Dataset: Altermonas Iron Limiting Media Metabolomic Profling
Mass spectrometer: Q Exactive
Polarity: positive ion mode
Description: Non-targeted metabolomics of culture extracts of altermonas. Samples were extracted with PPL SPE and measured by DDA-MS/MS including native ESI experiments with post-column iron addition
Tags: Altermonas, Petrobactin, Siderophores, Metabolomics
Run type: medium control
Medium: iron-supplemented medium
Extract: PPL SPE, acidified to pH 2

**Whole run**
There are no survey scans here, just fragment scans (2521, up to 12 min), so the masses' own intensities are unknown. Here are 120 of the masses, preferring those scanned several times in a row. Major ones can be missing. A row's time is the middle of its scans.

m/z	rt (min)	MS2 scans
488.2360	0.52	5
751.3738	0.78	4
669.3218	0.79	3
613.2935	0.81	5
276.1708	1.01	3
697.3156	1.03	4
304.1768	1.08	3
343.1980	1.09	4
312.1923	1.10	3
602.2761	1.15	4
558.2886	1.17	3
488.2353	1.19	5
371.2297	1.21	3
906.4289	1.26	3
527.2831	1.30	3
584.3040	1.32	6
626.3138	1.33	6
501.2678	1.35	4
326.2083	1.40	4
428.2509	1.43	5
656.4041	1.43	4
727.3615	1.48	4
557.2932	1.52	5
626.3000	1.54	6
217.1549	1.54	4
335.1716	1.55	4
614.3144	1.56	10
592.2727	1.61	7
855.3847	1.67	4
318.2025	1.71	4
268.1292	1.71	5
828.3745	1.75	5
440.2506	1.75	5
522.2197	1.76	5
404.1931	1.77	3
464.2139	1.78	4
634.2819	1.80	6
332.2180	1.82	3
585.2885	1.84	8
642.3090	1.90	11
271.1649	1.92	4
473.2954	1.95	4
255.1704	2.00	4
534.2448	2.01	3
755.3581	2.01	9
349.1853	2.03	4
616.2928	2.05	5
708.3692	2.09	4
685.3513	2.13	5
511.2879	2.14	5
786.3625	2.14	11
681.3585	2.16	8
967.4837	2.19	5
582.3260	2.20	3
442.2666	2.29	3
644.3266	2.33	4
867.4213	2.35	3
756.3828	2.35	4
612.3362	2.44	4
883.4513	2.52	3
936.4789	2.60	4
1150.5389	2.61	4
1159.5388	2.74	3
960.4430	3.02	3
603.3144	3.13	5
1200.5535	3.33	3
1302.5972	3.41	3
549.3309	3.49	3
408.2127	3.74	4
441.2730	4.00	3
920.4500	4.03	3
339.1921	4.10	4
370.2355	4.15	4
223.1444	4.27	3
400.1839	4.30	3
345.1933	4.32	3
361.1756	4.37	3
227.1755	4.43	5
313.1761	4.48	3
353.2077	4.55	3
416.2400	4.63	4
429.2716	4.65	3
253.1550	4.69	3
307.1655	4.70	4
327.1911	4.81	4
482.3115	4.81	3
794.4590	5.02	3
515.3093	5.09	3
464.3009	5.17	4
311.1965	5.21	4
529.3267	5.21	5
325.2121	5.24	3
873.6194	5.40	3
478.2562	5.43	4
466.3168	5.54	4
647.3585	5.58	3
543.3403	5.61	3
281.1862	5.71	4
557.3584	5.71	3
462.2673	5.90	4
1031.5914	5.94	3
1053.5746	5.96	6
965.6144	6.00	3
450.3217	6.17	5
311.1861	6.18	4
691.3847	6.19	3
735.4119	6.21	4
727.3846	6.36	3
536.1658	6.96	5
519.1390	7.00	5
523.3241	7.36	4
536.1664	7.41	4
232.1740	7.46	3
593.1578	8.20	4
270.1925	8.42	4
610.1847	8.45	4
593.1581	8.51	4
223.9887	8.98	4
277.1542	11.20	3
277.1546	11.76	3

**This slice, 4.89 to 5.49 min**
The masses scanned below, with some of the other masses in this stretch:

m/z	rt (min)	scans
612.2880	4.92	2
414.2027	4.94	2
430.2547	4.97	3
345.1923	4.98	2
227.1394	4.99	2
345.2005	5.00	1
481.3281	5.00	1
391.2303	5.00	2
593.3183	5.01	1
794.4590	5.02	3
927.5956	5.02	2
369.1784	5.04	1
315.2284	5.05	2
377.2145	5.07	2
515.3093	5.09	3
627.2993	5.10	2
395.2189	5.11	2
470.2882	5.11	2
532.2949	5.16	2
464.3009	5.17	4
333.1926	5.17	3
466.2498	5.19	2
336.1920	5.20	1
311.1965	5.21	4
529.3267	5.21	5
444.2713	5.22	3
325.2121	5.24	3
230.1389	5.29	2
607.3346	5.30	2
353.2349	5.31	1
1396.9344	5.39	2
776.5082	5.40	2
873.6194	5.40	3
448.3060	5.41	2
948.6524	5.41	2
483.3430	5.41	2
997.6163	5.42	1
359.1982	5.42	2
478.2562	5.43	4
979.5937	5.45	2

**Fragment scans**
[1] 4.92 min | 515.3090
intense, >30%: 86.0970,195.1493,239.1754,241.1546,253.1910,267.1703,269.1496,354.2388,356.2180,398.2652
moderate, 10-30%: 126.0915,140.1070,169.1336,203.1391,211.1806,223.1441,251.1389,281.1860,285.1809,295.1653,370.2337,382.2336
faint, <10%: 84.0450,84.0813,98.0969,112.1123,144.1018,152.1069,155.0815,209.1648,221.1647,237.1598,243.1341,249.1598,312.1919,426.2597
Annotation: Fragments with one fitting formula: 169.1336 C9H17N2O+, 155.0815 C7H11N2O2+, 152.1069 C9H14NO+, 144.1018 C7H14NO2+, 140.1070 C8H14NO+, 126.0915 C7H12NO+, 112.1123 C7H14N+, 98.0969 C6H12N+, 86.0970 C5H12N+, 84.0450 C4H6NO+. Often a marker: 86.0970 (leucine or isoleucine immonium); isomers are possible.

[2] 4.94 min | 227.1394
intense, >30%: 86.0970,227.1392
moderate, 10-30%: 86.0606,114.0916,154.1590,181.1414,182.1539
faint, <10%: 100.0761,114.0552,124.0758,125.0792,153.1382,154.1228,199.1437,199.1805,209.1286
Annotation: Ion C11H19N2O3+, likely [M+H]+ of C11H18N2O3; structure open. (p = 0.85). Class: Carboxylic acids and derivatives.
Chance of each structure for C11H18N2O3 [M+H]+:
- cyclo(L-Leu-L-4-Hyp), CC(C)CC1NC(=O)C2CC(O)CN2C1=O 0.15
- CC(C)CC1NC(=O)C2C(O)CCN2C1=O 0.11
- CCC(C)C1NC(=O)C2CC(O)CN2C1=O 0.06
- CCC(C)C1NC(=O)C2C(O)CCN2C1=O 0.04
- CC(C)CC1N=C(O)C2CCC(O)N2C1=O 0.03
- something else 0.61
Peak assignments:
- 86.0606 C4H8NO+
- 86.0970 C5H12N+
- 114.0552 C5H8NO2+
- 114.0916 C6H12NO+
- 153.1382 C9H17N2+ (loss of C2H2O3)
- 199.1437 C10H19N2O2+ (loss of CO)
- 227.1392 precursor

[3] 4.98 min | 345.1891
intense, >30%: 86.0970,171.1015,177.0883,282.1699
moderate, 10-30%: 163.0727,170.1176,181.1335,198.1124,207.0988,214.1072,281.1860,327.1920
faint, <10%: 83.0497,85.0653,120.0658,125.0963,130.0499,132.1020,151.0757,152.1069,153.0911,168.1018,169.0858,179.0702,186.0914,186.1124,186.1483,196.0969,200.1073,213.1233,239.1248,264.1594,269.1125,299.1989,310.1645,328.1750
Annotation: Fragments with one fitting formula: 171.1015 C9H15O3+, 170.1176 C9H16NO2+, 152.1069 C9H14NO+, 132.1020 C6H14NO2+, 86.0970 C5H12N+, 85.0653 C5H9O+. Often a marker: 86.0970 (leucine or isoleucine immonium); isomers are possible.

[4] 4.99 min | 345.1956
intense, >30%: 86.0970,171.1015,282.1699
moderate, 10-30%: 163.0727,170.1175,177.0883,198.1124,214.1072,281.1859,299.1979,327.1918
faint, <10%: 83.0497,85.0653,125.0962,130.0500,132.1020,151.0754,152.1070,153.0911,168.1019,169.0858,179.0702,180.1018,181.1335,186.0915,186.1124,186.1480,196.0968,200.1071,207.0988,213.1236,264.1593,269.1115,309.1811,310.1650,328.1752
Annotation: Fragments with one fitting formula: 171.1015 C9H15O3+, 170.1175 C9H16NO2+, 152.1070 C9H14NO+, 132.1020 C6H14NO2+, 86.0970 C5H12N+, 85.0653 C5H9O+. Often a marker: 86.0970 (leucine or isoleucine immonium); isomers are possible.

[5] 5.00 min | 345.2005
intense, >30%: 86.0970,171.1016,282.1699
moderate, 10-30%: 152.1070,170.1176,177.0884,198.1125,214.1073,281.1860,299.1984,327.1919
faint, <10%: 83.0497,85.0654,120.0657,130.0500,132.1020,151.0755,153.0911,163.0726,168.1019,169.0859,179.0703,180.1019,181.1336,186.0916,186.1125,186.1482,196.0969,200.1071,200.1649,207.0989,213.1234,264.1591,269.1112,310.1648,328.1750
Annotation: Best ion formula, uncertain: C16H29N2O6+. Another ion of the same compound would help confirm this. (p = 0.56).
Peak assignments:
- 85.0654 C5H9O+
- 86.0970 C5H12N+
- 132.1020 C6H14NO2+
- 152.1070 C9H14NO+
- 168.1019 C9H14NO2+
- 169.0859 C9H13O3+
- 170.1176 C9H16NO2+
- 171.1016 C9H15O3+
- 179.0703 C10H11O3+
- 181.1336 C10H17N2O+
- 186.0916 C12H12NO+
- 186.1125 C9H16NO3+
- 196.0969 C10H14NO3+
- 198.1125 C10H16NO3+
- 200.1071 C13H14NO+
- 214.1073 C10H16NO4+
- 281.1860 C15H25N2O3+ (loss of CH2O2 + H2O)
- 282.1699 C15H24NO4+ (loss of CH5NO2)
- 310.1648 C16H24NO5+ (loss of H2O + NH3)
- 327.1919 C16H27N2O5+ (loss of H2O)
- 328.1750 C16H26NO6+ (loss of NH3)

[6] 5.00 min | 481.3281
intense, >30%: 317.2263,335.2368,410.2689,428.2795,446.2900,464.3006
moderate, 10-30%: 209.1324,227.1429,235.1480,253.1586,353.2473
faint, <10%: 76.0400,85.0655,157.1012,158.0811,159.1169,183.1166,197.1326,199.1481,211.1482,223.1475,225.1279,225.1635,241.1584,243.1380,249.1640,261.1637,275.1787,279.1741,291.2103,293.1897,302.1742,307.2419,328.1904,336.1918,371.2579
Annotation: Tentatively 7-oxo-glycodeoxycholate, CC(CCC(=O)NCC(=O)O)C1CCC2C3C(=O)CC4CC(O)CCC4(C)C3CC(O)C12C (C26H41NO6, [M+NH4]+). (p = 0.61). Class: Steroids and steroid derivatives.
Chance of each structure for C26H41NO6 [M+NH4]+:
- 7-oxo-glycodeoxycholate, CC(CCC(=O)NCC(=O)O)C1CCC2C3C(=O)CC4CC(O)CCC4(C)C3CC(O)C12C 0.61
- something else 0.39
Peak assignments:
- 76.0400 C2H6NO2+
- 158.0811 C7H12NO3+
- 199.1481 C15H19+
- 209.1324 C16H17+
- 227.1429 C16H19O+
- 235.1480 C18H19+
- 253.1586 C18H21O+
- 307.2419 C23H31+
- 317.2263 C24H29+
- 335.2368 C24H31O+
- 353.2473 C24H33O2+
- 371.2579 C24H35O3+
- 410.2689 C26H36NO3+
- 428.2795 C26H38NO4+ (loss of 2 H2O + NH3)
- 446.2900 C26H40NO5+ (loss of H2O + NH3)
- 464.3006 C26H42NO6+ (loss of NH3)

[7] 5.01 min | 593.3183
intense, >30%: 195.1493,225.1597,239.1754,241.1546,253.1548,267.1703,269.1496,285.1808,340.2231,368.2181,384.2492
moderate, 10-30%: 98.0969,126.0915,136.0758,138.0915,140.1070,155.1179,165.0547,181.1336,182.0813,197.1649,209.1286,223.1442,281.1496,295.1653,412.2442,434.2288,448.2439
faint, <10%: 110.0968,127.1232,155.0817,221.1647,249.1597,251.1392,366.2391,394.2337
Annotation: Best ion formula, uncertain: C29H45N4O9+. This scan alone may not settle the call. (p = 0.72).
Peak assignments:
- 98.0969 C6H12N+
- 110.0968 C7H12N+
- 126.0915 C7H12NO+
- 127.1232 C7H15N2+
- 136.0758 C8H10NO+
- 138.0915 C8H12NO+
- 140.1070 C8H14NO+
- 155.0817 C7H11N2O2+
- 155.1179 C8H15N2O+
- 165.0547 C9H9O3+
- 181.1336 C10H17N2O+
- 182.0813 C9H12NO3+
- 195.1493 C11H19N2O+
- 197.1649 C11H21N2O+
- 209.1286 C11H17N2O2+
- 221.1647 C13H21N2O+
- 223.1442 C12H19N2O2+
- 225.1597 C12H21N2O2+
- 239.1754 C13H23N2O2+
- 241.1546 C12H21N2O3+
- 249.1597 C14H21N2O2+
- 251.1392 C13H19N2O3+
- 253.1548 C13H21N2O3+
- 267.1703 C14H23N2O3+
- 269.1496 C13H21N2O4+
- 281.1496 C14H21N2O4+
- 285.1808 C14H25N2O4+
- 295.1653 C15H23N2O4+
- 340.2231 C17H30N3O4+
- 366.2391 C19H32N3O4+
- 368.2181 C18H30N3O5+
- 384.2492 C19H34N3O5+
- 394.2337 C20H32N3O5+
- 412.2442 C20H34N3O6+
- 434.2288 C22H32N3O6+
- 448.2439 C23H34N3O6+

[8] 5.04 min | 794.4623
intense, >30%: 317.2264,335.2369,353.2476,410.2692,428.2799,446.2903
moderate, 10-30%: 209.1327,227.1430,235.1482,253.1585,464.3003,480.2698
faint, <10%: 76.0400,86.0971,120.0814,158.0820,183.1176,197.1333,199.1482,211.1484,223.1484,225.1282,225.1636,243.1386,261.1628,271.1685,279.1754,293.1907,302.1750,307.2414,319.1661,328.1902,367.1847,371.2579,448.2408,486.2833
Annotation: Fragments with one fitting formula: 86.0971 C5H12N+, 76.0400 C2H6NO2+.

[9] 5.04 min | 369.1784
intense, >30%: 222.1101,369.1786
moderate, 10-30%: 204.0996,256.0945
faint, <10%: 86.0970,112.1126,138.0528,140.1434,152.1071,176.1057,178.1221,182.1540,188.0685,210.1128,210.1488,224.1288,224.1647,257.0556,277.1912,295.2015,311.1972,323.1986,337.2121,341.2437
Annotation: [M+Na]+ of C19H26N2O4; a weak lead is CCCC(=O)N1CCCCC1C(=O)NC(Cc1ccccc1)C(=O)O or something close to it. (p = 0.51). Class: Carboxylic acids and derivatives.
Peak assignments:
- 86.0970 C5H12N+
- 182.1540 C11H20NO+
- 204.0996 C10H15NNaO2+
- 210.1128 C11H16NO3+
- 210.1488 C12H20NO2+
- 222.1101 C10H17NNaO3+
- 256.0945 C13H15NNaO3+
- 369.1786 precursor

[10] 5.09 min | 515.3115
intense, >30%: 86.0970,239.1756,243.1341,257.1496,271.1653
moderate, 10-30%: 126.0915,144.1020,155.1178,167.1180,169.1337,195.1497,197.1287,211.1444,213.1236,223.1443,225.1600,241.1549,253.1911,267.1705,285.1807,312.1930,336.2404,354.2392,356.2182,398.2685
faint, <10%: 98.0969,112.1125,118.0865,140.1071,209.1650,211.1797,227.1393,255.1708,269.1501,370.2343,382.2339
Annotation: Candidate ion formulas, none certain: C29H43N2O6+, score 0.55. Assuming C29H43N2O6+: peaks explained: 398.2685 C25H36NO3+, 285.1807 C14H25N2O4+, 271.1653 C13H23N2O4+, 269.1501 C13H21N2O4+, 267.1705 C14H23N2O3+, 257.1496 C12H21N2O4+, 255.1708 C13H23N2O3+, 253.1911 C14H25N2O2+, 243.1341 C11H19N2O4+, 241.1549 C12H21N2O3+, 239.1756 C13H23N2O2+, 227.1393 C11H19N2O3+, 225.1600 C12H21N2O2+, 223.1443 C12H19N2O2+, 213.1236 C10H17N2O3+, 211.1797 C12H23N2O+, 211.1444 C11H19N2O2+, 209.1650 C12H21N2O+, 197.1287 C10H17N2O2+, 195.1497 C11H19N2O+, 169.1337 C9H17N2O+, 167.1180 C9H15N2O+, 155.1178 C8H15N2O+, 144.1020 C7H14NO2+, 140.1071 C8H14NO+, 126.0915 C7H12NO+, 118.0865 C5H12NO2+, 112.1125 C7H14N+, 98.0969 C6H12N+, 86.0970 C5H12N+.

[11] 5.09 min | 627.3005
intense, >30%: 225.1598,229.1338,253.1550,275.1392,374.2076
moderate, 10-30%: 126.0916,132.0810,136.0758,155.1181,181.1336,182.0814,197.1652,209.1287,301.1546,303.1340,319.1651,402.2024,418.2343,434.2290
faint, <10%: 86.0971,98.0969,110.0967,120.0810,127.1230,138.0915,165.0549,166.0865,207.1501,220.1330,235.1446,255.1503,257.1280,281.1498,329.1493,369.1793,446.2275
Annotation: Fragments with one fitting formula: 155.1181 C8H15N2O+, 138.0915 C8H12NO+, 136.0758 C8H10NO+, 132.0810 C9H10N+, 127.1230 C7H15N2+, 126.0916 C7H12NO+, 120.0810 C8H10N+, 110.0967 C7H12N+, 98.0969 C6H12N+, 86.0971 C5H12N+.

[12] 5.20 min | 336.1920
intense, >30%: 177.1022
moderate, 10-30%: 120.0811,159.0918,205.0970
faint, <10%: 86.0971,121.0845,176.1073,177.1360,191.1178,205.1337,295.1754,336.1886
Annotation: Ion C17H26N3O4+, likely [M+H]+ of C17H25N3O4; structure open. (p = 0.93).
Chance of each structure for C17H25N3O4 [M+H]+:
- Gly-Phe-Leu, CC(C)CC(NC(=O)C(Cc1ccccc1)NC(=O)CN)C(=O)O 0.19
- Gly-Phe-Ile, CCC(C)C(NC(=O)C(Cc1ccccc1)NC(=O)CN)C(=O)O 0.09
- something else 0.72
Peak assignments:
- 86.0971 C5H12N+
- 120.0811 C8H10N+
- 159.0918 C10H11N2+
- 177.1022 C10H13N2O+
- 191.1178 C11H15N2O+
- 205.0970 C11H13N2O2+
- 205.1337 C12H17N2O+
- 336.1886 precursor

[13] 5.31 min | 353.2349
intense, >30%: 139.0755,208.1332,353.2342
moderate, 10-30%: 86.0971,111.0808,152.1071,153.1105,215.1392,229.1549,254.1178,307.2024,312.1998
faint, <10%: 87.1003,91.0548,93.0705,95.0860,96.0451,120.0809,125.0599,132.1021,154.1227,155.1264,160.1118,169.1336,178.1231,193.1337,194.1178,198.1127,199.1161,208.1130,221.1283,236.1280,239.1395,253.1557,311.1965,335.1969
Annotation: Fragments with one fitting formula: 169.1336 C9H17N2O+, 154.1227 C9H16NO+, 152.1071 C9H14NO+, 125.0599 C7H9O2+, 111.0808 C7H11O+, 95.0860 C7H11+, 93.0705 C7H9+, 86.0971 C5H12N+. Often a marker: 86.0971 (leucine or isoleucine immonium); isomers are possible.

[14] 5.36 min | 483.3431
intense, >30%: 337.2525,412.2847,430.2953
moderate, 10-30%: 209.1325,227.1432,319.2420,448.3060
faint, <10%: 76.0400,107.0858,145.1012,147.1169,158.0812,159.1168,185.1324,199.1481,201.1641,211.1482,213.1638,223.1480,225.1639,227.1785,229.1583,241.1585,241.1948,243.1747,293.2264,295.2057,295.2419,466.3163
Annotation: Putatively glycocholic acid (C26H43NO6, [M+NH4]+): CC(CCC(=O)NCC(=O)O)C1CCC2C3C(O)CC4CC(O)CCC4(C)C3CC(O)C12C. Compound class: Steroids and steroid derivatives.
Peak assignments:
- 76.0400 C2H6NO2+
- 107.0858 C8H11+
- 145.1012 C11H13+
- 147.1169 C11H15+
- 158.0812 C7H12NO3+
- 159.1168 C12H15+
- 185.1324 C14H17+
- 199.1481 C15H19+
- 201.1641 C15H21+
- 209.1325 C16H17+
- 211.1482 C16H19+
- 213.1638 C16H21+
- 223.1480 C17H19+
- 225.1639 C17H21+
- 227.1432 C16H19O+
- 229.1583 C16H21O+
- 241.1585 C17H21O+
- 241.1948 C18H25+
- 243.1747 C17H23O+
- 319.2420 C24H31+
- 337.2525 C24H33O+
- 412.2847 C26H38NO3+
- 430.2953 C26H40NO4+ (loss of 2 H2O + NH3)

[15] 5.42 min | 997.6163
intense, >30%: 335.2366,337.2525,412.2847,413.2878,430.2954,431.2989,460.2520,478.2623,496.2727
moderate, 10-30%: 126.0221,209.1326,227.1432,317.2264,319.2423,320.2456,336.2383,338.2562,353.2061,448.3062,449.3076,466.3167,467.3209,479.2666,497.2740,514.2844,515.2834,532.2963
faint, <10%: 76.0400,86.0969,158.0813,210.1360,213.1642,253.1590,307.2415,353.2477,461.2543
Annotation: Fragments with one fitting formula: 158.0813 C7H12NO3+, 86.0969 C5H12N+, 76.0400 C2H6NO2+.

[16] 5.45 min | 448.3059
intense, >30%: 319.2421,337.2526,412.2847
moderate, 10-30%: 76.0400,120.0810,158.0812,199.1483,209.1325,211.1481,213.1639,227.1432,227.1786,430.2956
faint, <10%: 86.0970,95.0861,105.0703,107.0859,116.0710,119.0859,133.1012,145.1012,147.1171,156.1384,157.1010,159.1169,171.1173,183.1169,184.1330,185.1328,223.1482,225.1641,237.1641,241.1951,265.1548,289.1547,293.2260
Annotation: Comes out with scan 14, and the two masses fit one molecule, C26H43NO6, as [M+NH4]+ there and [M+H-H2O]+ here. That would make the ion C26H42NO5+.
Peak assignments:
- 76.0400 C2H6NO2+
- 86.0970 C5H12N+
- 95.0861 C7H11+
- 105.0703 C8H9+
- 107.0859 C8H11+
- 116.0710 C5H10NO2+
- 119.0859 C9H11+
- 120.0810 C8H10N+
- 133.1012 C10H13+
- 145.1012 C11H13+
- 147.1171 C11H15+
- 156.1384 C9H18NO+
- 157.1010 C12H13+
- 158.0812 C7H12NO3+
- 159.1169 C12H15+
- 171.1173 C13H15+
- 183.1169 C14H15+
- 184.1330 C10H18NO2+
- 185.1328 C14H17+
- 199.1483 C15H19+
- 209.1325 C16H17+
- 211.1481 C16H19+
- 213.1639 C16H21+
- 223.1482 C17H19+
- 225.1641 C17H21+
- 227.1432 C16H19O+
- 237.1641 C18H21+
- 241.1951 C18H25+
- 319.2421 C24H31+
- 337.2526 C24H33O+
- 412.2847 C26H38NO3+ (loss of 2 H2O)
- 430.2956 C26H40NO4+ (loss of H2O)

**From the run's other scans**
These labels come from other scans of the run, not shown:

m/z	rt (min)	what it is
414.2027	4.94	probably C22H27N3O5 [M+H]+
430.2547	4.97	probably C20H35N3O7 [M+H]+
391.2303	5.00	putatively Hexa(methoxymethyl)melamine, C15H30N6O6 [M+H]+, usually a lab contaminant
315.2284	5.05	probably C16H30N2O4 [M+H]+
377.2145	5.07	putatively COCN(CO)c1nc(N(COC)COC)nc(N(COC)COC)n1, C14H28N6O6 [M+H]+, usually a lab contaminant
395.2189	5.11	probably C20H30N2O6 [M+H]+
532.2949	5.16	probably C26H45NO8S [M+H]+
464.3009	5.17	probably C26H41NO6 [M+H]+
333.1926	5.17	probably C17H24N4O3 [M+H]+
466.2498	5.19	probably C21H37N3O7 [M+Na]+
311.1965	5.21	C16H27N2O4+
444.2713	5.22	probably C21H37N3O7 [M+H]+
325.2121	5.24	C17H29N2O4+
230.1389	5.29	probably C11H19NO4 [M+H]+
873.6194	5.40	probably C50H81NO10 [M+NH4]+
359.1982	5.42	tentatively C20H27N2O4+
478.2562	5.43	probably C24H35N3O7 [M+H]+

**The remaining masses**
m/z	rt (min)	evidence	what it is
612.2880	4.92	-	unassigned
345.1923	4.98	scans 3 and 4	unassigned
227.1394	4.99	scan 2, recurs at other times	probably C11H18N2O3 [M+H]+ (perhaps background, or a peak's tail)
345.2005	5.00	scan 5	tentatively C16H29N2O6+
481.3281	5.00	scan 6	tentatively 7-oxo-glycodeoxycholate, C26H41NO6 [M+NH4]+
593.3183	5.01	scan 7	tentatively C29H45N4O9+
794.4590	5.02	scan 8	unassigned
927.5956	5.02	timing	probably [2M+H]+ of the molecule that gives 481.3281 (tentatively 7-oxo-glycodeoxycholate)
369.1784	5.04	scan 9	tentatively CCCC(=O)N1CCCCC1C(=O)NC(Cc1ccccc1)C(=O)O or an isomer, C19H26N2O4 [M+Na]+
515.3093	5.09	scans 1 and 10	unassigned
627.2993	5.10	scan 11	unassigned
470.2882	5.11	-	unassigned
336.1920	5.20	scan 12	probably C17H25N3O4 [M+H]+
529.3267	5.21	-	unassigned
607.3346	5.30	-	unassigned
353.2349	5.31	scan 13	unassigned
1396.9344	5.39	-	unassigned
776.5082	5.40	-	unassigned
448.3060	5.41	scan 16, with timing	probably [M+H-H2O]+ of the molecule that gives 483.3430 (putatively glycocholic acid)
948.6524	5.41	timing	probably [2M+NH4]+ of the molecule that gives 483.3430 (putatively glycocholic acid)
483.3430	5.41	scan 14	putatively glycocholic acid, C26H43NO6 [M+NH4]+
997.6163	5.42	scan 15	unassigned
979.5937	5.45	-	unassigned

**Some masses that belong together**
- At 5.00 min, 2 masses probably come from one molecule, tentatively 7-oxo-glycodeoxycholate (C26H41NO6): 481.3281 [M+NH4]+ and 927.5956 [2M+H]+.
- At 5.41 min, 3 masses probably come from one molecule, putatively glycocholic acid (C26H43NO6): 483.3430 [M+NH4]+, 448.3060 [M+H-H2O]+ and 948.6524 [2M+NH4]+.